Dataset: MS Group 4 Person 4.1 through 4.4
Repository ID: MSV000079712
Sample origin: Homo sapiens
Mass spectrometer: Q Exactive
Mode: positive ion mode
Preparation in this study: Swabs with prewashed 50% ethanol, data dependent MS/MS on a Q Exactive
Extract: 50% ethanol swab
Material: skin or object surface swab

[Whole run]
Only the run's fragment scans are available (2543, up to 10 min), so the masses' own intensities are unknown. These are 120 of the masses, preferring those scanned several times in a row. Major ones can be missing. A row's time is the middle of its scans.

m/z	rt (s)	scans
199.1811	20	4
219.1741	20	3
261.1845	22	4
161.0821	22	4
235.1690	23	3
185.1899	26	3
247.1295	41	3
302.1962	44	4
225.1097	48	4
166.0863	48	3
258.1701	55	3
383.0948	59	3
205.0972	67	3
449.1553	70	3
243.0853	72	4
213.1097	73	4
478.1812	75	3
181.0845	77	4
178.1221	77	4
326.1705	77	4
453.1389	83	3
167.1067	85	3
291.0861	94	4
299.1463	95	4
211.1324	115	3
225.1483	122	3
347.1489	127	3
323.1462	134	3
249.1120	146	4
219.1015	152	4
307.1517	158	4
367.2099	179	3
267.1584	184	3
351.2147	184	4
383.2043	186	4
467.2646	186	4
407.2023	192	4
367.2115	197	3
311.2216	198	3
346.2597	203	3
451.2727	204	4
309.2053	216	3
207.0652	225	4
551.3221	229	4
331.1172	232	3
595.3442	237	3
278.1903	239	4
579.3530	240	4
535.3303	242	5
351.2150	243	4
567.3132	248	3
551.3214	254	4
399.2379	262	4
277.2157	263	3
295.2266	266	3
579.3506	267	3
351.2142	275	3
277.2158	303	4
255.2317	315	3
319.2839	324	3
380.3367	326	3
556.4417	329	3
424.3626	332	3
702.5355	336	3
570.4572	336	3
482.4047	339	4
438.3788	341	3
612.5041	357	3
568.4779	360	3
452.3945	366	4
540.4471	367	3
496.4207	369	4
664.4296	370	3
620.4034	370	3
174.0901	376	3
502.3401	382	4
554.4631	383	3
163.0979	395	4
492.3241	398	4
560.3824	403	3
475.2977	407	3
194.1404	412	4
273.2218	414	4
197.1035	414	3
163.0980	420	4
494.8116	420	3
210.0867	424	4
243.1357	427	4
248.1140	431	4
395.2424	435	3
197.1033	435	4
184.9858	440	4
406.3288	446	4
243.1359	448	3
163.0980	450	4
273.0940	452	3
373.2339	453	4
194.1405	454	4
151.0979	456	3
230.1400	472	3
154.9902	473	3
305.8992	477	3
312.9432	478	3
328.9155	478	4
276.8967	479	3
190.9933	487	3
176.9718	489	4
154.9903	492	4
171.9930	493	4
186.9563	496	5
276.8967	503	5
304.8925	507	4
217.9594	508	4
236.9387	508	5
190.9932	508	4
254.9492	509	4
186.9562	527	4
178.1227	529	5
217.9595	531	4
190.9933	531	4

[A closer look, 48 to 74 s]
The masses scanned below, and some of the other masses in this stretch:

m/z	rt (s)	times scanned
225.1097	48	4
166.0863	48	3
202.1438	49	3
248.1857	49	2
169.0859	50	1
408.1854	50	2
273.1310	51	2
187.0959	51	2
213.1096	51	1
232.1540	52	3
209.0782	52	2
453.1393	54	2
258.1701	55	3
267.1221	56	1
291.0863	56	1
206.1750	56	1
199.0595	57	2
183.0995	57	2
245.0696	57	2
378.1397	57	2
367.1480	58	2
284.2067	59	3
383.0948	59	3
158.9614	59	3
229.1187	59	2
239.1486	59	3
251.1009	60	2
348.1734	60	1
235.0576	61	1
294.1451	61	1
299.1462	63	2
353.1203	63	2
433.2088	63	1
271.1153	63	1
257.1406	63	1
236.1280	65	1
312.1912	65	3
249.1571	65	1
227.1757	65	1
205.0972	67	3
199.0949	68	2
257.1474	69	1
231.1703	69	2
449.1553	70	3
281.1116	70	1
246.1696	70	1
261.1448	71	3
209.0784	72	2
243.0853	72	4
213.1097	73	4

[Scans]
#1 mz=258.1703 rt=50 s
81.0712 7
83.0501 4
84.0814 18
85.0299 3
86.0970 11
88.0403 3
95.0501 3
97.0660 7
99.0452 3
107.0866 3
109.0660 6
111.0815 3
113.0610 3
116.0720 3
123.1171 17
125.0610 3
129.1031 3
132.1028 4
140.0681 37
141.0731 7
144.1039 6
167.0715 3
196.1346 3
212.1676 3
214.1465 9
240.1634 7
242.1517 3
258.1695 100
Tentative composition C13H24NO4+. A better scan would help confirm this.

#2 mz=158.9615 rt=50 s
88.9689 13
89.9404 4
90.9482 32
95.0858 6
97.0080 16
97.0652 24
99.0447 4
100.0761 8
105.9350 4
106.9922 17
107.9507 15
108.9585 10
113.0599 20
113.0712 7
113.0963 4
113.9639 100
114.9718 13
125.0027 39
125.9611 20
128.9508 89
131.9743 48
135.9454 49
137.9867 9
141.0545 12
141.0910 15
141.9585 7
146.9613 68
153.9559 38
Likely salt cluster ion. Confidence 0.80.

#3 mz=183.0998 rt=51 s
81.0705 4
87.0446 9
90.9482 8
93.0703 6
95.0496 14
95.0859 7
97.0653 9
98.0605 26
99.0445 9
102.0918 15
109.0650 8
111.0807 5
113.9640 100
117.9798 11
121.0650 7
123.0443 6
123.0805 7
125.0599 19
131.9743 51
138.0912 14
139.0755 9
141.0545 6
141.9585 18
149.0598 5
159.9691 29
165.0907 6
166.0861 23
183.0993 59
Composition C6H11N6O+; not identified further. Possibly formed in the source. Much of the strong signal is not assigned to this ion.

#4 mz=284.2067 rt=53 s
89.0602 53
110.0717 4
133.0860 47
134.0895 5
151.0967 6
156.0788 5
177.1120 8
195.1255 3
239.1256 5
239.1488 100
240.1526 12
[M+NH4]+ of C12H26O6; best candidate, uncertain: 3,6,9,12,15-Pentaoxaheptadecan-1-ol, CCOCCOCCOCCOCCOCCO. Confidence 0.54. Likely class: Organooxygen compounds.
Candidates for C12H26O6 [M+NH4]+, with the chance of each:
0.54 3,6,9,12,15-Pentaoxaheptadecan-1-ol, CCOCCOCCOCCOCCOCCO
0.46 other
Peaks:
239.1488 = C10H23O6+ (loss of C2H7N)
151.0967 = C6H15O4+
133.0860 = C6H13O3+
89.0602 = C4H9O2+

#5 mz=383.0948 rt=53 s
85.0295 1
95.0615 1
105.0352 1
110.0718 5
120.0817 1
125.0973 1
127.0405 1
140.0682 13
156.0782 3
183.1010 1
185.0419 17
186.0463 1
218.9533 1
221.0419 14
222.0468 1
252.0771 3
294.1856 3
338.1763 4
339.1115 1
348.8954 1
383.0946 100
Ion C15H20NaO10+, likely [M+Na]+ of C15H20O10; structure open. Confidence 0.93.
Candidates for C15H20O10 [M+Na]+, with the chance of each:
0.06 Glucosyringic acid, COc1cc(C(=O)O)cc(OC)c1OC1OC(CO)C(O)C(O)C1O
0.06 Benzoic acid + 1O, 2MeO, O-Hex, COc1cc(C(=O)OC2OC(CO)C(O)C(O)C2O)cc(OC)c1O
0.88 other
Peaks:
383.0946 = C15H20NaO10+ precursor
221.0419 = C9H10NaO5+
185.0419 = C6H10NaO5+
183.1010 = C10H15O3+

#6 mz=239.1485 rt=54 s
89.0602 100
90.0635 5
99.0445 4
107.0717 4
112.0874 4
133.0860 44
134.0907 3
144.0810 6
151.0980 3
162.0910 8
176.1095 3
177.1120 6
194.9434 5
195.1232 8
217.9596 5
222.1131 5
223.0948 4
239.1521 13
Composition C10H23O6+; not identified further. Possibly formed in the source. Confidence 0.99.
Peaks:
195.1232 = C8H19O5+ (loss of C2H4O)
177.1120 = C8H17O4+ (loss of C2H6O2)
133.0860 = C6H13O3+
99.0445 = C5H7O2+
89.0602 = C4H9O2+

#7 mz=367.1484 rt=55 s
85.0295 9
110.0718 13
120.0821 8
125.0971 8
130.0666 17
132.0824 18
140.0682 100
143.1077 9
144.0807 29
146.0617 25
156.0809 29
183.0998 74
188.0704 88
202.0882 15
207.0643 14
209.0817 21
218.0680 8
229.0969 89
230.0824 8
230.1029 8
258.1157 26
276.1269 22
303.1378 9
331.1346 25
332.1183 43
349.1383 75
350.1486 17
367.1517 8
Mass differences fit H2O to 349.1383. By mass alone: 156.0809 C11H10N+, 144.0807 C10H10N+.

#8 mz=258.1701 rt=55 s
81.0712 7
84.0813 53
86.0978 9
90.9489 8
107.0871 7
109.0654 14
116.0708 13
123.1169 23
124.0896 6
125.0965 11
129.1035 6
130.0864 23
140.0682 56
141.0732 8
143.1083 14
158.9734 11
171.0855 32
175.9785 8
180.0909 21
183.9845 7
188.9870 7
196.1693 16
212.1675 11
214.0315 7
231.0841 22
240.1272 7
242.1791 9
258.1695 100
Tentative composition C13H24NO4+.

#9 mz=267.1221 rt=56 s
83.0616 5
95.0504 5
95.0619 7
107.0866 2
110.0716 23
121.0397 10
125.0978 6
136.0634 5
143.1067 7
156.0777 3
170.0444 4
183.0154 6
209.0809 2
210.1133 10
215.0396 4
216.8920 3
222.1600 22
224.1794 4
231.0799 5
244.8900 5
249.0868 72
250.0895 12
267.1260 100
By mass alone: 143.1067 C8H15O2+, 110.0716 C5H8N3+.

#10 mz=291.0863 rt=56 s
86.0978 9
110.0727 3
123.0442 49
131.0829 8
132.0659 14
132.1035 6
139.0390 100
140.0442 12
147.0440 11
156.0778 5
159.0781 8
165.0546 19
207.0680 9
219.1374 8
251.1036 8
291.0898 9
[M+H]+ of C15H14O6; best candidate, uncertain: epicatechin, Oc1cc(O)c2c(c1)OC(c1ccc(O)c(O)c1)C(O)C2. A better scan would help confirm this. Confidence 0.57.
Candidates for C15H14O6 [M+H]+, with the chance of each:
0.57 epicatechin, Oc1cc(O)c2c(c1)OC(c1ccc(O)c(O)c1)C(O)C2
0.03 Oc1cc(O)c(CC2OC2c2ccc(O)c(O)c2)c(O)c1
0.03 2-(2,3-dihydroxyphenyl)-3,4-dihydro-2H-chromene-3,5,7-triol, Oc1cc(O)c2c(c1)OC(c1cccc(O)c1O)C(O)C2
0.37 other
Peaks:
291.0898 = C15H15O6+ precursor
165.0546 = C9H9O3+
147.0440 = C9H7O2+
139.0390 = C7H7O3+
123.0442 = C7H7O2+

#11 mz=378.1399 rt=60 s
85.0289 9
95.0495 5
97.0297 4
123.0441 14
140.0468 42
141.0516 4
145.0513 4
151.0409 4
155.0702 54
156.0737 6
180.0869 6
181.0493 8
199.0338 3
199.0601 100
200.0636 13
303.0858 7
Comes out with scan 5, and together they fit one molecule, C15H20O10, as [M+Na]+ there and [M+NH4]+ here. [M+NH4]+ of C15H20O10: Glucosyringic acid, COc1cc(C(=O)O)cc(OC)c1OC1OC(CO)C(O)C(O)C1O, or an isomer much like it. Confidence 0.94. Likely class: Tannins.
Candidates for C15H20O10 [M+NH4]+, with the chance of each:
0.40 Glucosyringic acid, COc1cc(C(=O)O)cc(OC)c1OC1OC(CO)C(O)C(O)C1O
0.12 Benzoic acid + 1O, 2MeO, O-Hex, COc1cc(C(=O)OC2OC(CO)C(O)C(O)C2O)cc(OC)c1O
0.48 other
Peaks:
199.0601 = C9H11O5+
181.0493 = C9H9O4+
180.0869 = C6H14NO5+
155.0702 = C8H11O3+
140.0468 = C7H8O3+•
123.0441 = C7H7O2+
95.0495 = C6H7O+
85.0289 = C4H5O2+

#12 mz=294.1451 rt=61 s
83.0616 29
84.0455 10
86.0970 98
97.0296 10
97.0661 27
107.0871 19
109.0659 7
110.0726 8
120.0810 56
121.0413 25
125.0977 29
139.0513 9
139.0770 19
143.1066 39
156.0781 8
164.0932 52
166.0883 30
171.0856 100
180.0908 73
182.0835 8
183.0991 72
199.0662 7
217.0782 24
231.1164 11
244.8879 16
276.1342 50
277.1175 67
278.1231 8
Mass differences fit H2O to 276.1342. By mass alone: 164.0932 C7H10N5+, 143.1066 C8H15O2+, 120.0810 C8H10N+, 86.0970 C5H12N+.

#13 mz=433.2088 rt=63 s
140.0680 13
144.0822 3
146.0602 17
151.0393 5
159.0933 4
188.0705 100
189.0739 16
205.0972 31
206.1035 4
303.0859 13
Ion C21H29N4O6+, likely [M+H]+ of C21H28N4O6; structure open. Confidence 0.96.
Peaks:
303.0859 = C16H15O6+
205.0972 = C11H13N2O2+
188.0705 = C11H10NO2+
151.0393 = C8H7O3+
146.0602 = C9H8NO+

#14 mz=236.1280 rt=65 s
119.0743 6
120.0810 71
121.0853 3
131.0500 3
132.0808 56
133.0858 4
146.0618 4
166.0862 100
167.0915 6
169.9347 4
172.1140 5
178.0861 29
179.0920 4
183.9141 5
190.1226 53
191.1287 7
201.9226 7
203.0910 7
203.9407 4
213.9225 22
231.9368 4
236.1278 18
Ion C13H18NO3+, likely [M+H]+ of C13H17NO3; structure open. Confidence 0.95.
Candidates for C13H17NO3 [M+H]+, with the chance of each:
0.08 2-(2-methylpropanoylamino)-3-phenylpropanoic acid, CC(C)C(=O)NC(Cc1ccccc1)C(=O)O
0.06 CC(=O)C(C)NC(Cc1ccccc1)C(=O)O (in silico)
0.05 Phe-C4:0, CCCC(=O)NC(Cc1ccccc1)C(=O)O
0.81 other
Peaks:
236.1278 = C13H18NO3+ precursor
190.1226 = C12H16NO+ (loss of CH2O2)
178.0861 = C10H12NO2+ (loss of C3H6O)
166.0862 = C9H12NO2+ (loss of C4H6O)
132.0808 = C9H10N+
120.0810 = C8H10N+

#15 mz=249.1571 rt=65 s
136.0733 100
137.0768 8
Composition C12H22N2NaO2+; not identified further. Confidence 0.99.
Peaks:
136.0733 = C6H11NNaO+

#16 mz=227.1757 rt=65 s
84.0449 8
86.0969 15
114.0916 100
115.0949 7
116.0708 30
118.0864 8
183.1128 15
Composition C12H23N2O2+; not identified further. Confidence 0.92. Likely class: Carboxylic acids and derivatives.
Peaks:
183.1128 = C9H15N2O2+ (loss of C3H8)
118.0864 = C5H12NO2+
116.0708 = C5H10NO2+
114.0916 = C6H12NO+
86.0969 = C5H12N+
84.0449 = C4H6NO+

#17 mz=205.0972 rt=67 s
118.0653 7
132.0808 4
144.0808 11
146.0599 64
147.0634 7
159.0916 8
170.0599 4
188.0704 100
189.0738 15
Neutral formula C11H12N2O2 ([M+H]+); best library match Tryptophan, SMILES NC(Cc1c[nH]c2ccccc12)C(=O)O. Ambiguous: O=C(O)CNCc1c[nH]c2ccccc12 fits too. (Indoles and derivatives).
Peaks:
188.0704 = C11H10NO2+ (loss of NH3)
170.0599 = C11H8NO+ (loss of H2O + NH3)
159.0916 = C10H11N2+ (loss of CH2O2)
146.0599 = C9H8NO+ (loss of C2H5NO)
144.0808 = C10H10N+ (loss of CH3NO2)
132.0808 = C9H10N+ (loss of C2H3NO2)
118.0653 = C8H8N+ (loss of C3H5NO2)

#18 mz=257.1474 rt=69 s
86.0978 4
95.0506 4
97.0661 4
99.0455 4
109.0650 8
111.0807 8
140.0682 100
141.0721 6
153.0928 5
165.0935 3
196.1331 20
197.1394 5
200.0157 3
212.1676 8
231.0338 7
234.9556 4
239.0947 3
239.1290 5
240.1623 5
Composition C10H22N2NaO4+; not identified further. A better scan would help confirm this. Confidence 0.94.
Peaks:
140.0682 = C5H11NNaO2+
111.0807 = C7H11O+
109.0650 = C7H9O+

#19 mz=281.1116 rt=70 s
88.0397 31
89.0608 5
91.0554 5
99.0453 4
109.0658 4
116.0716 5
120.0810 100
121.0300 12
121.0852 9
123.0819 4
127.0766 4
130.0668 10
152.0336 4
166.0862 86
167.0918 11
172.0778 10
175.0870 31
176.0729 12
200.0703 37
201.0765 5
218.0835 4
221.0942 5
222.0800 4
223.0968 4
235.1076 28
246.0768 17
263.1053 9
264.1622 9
Formula C13H16N2O5, ion [M+H]+. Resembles Asp-Phe (NC(CC(=O)O)C(=O)NC(Cc1ccccc1)C(=O)O) but not peak for peak; possibly an isomer. Belongs to Organic acids and derivatives / Carboxylic acids and derivatives.
Peaks:
246.0768 = C13H12NO4+ (loss of H2O + NH3)
235.1076 = C12H15N2O3+ (loss of CH2O2)
200.0703 = C12H10NO2+
175.0870 = C10H11N2O+
166.0862 = C9H12NO2+
120.0810 = C8H10N+
88.0397 = C3H6NO2+

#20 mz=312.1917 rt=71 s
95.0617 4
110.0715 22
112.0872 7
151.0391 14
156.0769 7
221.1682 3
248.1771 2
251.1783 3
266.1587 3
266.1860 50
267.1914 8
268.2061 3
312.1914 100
Ion C15H26N3O4+, likely [M+H]+ of C15H25N3O4; structure open. Confidence 0.95. Likely class: Carboxylic acids and derivatives.
Candidates for C15H25N3O4 [M+H]+, with the chance of each:
0.09 O=C(CCCCCCCCO)NC(Cc1cnc[nH]1)C(=O)O (in silico)
0.09 CCCCCC1OC(O)CC1n1cnc(CC(N)C(=O)O)c1
0.03 CC(O)CCCCCCC(=O)NC(Cc1cnc[nH]1)C(=O)O (in silico)
0.79 other
Peaks:
312.1914 = C15H26N3O4+ precursor
266.1860 = C14H24N3O2+ (loss of CH2O2)
156.0769 = C6H10N3O2+
151.0391 = C8H7O3+
112.0872 = C5H10N3+
110.0715 = C5H8N3+

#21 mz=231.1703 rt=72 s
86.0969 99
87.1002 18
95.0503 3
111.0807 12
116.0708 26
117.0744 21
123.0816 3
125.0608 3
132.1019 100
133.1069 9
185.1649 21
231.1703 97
Ion C11H23N2O3+, likely [M+H]+ of C11H22N2O3; structure open. Confidence 0.97. Likely class: Carboxylic acids and derivatives.
Candidates for C11H22N2O3 [M+H]+, with the chance of each:
0.07 Valylleucine, CC(C)CC(NC(=O)C(N)C(C)C)C(=O)O
0.07 ValylIsoleucine, CCC(C)C(NC(=O)C(N)C(C)C)C(=O)O
0.05 Leucylvaline, CC(C)CC(N)C(=O)NC(C(=O)O)C(C)C
0.03 CCCCNCC(=O)NC(C(=O)O)C(C)C
0.03 2-(5-aminopentanoylamino)-4-methylpentanoic acid, CC(C)CC(NC(=O)CCCCN)C(=O)O
0.75 other
Peaks:
231.1703 = C11H23N2O3+ precursor
185.1649 = C10H21N2O+ (loss of CH2O2)
132.1019 = C6H14NO2+ (loss of C5H9NO)
116.0708 = C5H10NO2+
111.0807 = C7H11O+
86.0969 = C5H12N+

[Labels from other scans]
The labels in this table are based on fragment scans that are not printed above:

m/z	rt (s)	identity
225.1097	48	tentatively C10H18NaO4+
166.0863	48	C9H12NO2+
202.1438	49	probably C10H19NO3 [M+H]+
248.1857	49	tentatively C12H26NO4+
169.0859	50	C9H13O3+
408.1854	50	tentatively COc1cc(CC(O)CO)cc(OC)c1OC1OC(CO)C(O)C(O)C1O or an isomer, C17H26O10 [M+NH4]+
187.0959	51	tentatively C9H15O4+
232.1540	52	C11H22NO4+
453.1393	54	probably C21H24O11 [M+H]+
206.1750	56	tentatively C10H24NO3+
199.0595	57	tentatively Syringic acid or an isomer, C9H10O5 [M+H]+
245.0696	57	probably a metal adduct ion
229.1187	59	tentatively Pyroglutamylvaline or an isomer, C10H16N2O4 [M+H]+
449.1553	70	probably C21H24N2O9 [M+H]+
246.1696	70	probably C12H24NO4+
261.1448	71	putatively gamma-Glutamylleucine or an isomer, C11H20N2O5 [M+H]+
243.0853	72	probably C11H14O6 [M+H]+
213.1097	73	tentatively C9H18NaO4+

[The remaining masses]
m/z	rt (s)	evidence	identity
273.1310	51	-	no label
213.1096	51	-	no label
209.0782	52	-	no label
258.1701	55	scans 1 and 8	tentatively C13H24NO4+
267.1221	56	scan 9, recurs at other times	no label (perhaps background, or a peak's tail)
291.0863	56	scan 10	tentatively epicatechin, C15H14O6 [M+H]+
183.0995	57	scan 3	probably C6H11N6O+ (the spectrum may be mixed)
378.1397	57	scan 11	Glucosyringic acid or an isomer, C15H20O10 [M+NH4]+
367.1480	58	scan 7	no label
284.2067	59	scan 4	tentatively 3,6,9,12,15-Pentaoxaheptadecan-1-ol, C12H26O6 [M+NH4]+, usually a lab contaminant
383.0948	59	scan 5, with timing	probably [M+Na]+ of the molecule that gives 378.1397 (Glucosyringic acid or an isomer)
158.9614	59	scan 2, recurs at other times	probably a salt cluster ion (perhaps background, or a peak's tail)
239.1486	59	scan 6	C10H23O6+
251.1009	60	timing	probably [M+Na]+ of the molecule that gives 229.1187 (tentatively Pyroglutamylvaline or an isomer)
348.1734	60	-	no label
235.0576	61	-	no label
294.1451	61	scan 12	no label
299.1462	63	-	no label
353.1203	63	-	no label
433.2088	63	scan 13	probably C21H28N4O6 [M+H]+
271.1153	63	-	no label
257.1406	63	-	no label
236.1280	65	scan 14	probably C13H17NO3 [M+H]+
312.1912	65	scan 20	probably C15H25N3O4 [M+H]+
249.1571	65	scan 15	C12H22N2NaO2+
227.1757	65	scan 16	C12H23N2O2+
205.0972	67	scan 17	putatively Tryptophan or an isomer, C11H12N2O2 [M+H]+
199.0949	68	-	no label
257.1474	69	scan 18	probably C10H22N2NaO4+
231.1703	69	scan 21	probably C11H22N2O3 [M+H]+
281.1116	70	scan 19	tentatively Asp-Phe or an isomer, C13H16N2O5 [M+H]+
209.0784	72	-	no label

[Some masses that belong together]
- At 57 s, 2 masses probably come from one molecule, Glucosyringic acid or an isomer (C15H20O10): 378.1397 [M+NH4]+ and 383.0948 [M+Na]+.
- At 59 s, 2 masses probably come from one molecule, tentatively Pyroglutamylvaline or an isomer (C10H16N2O4): 229.1187 [M+H]+ and 251.1009 [M+Na]+.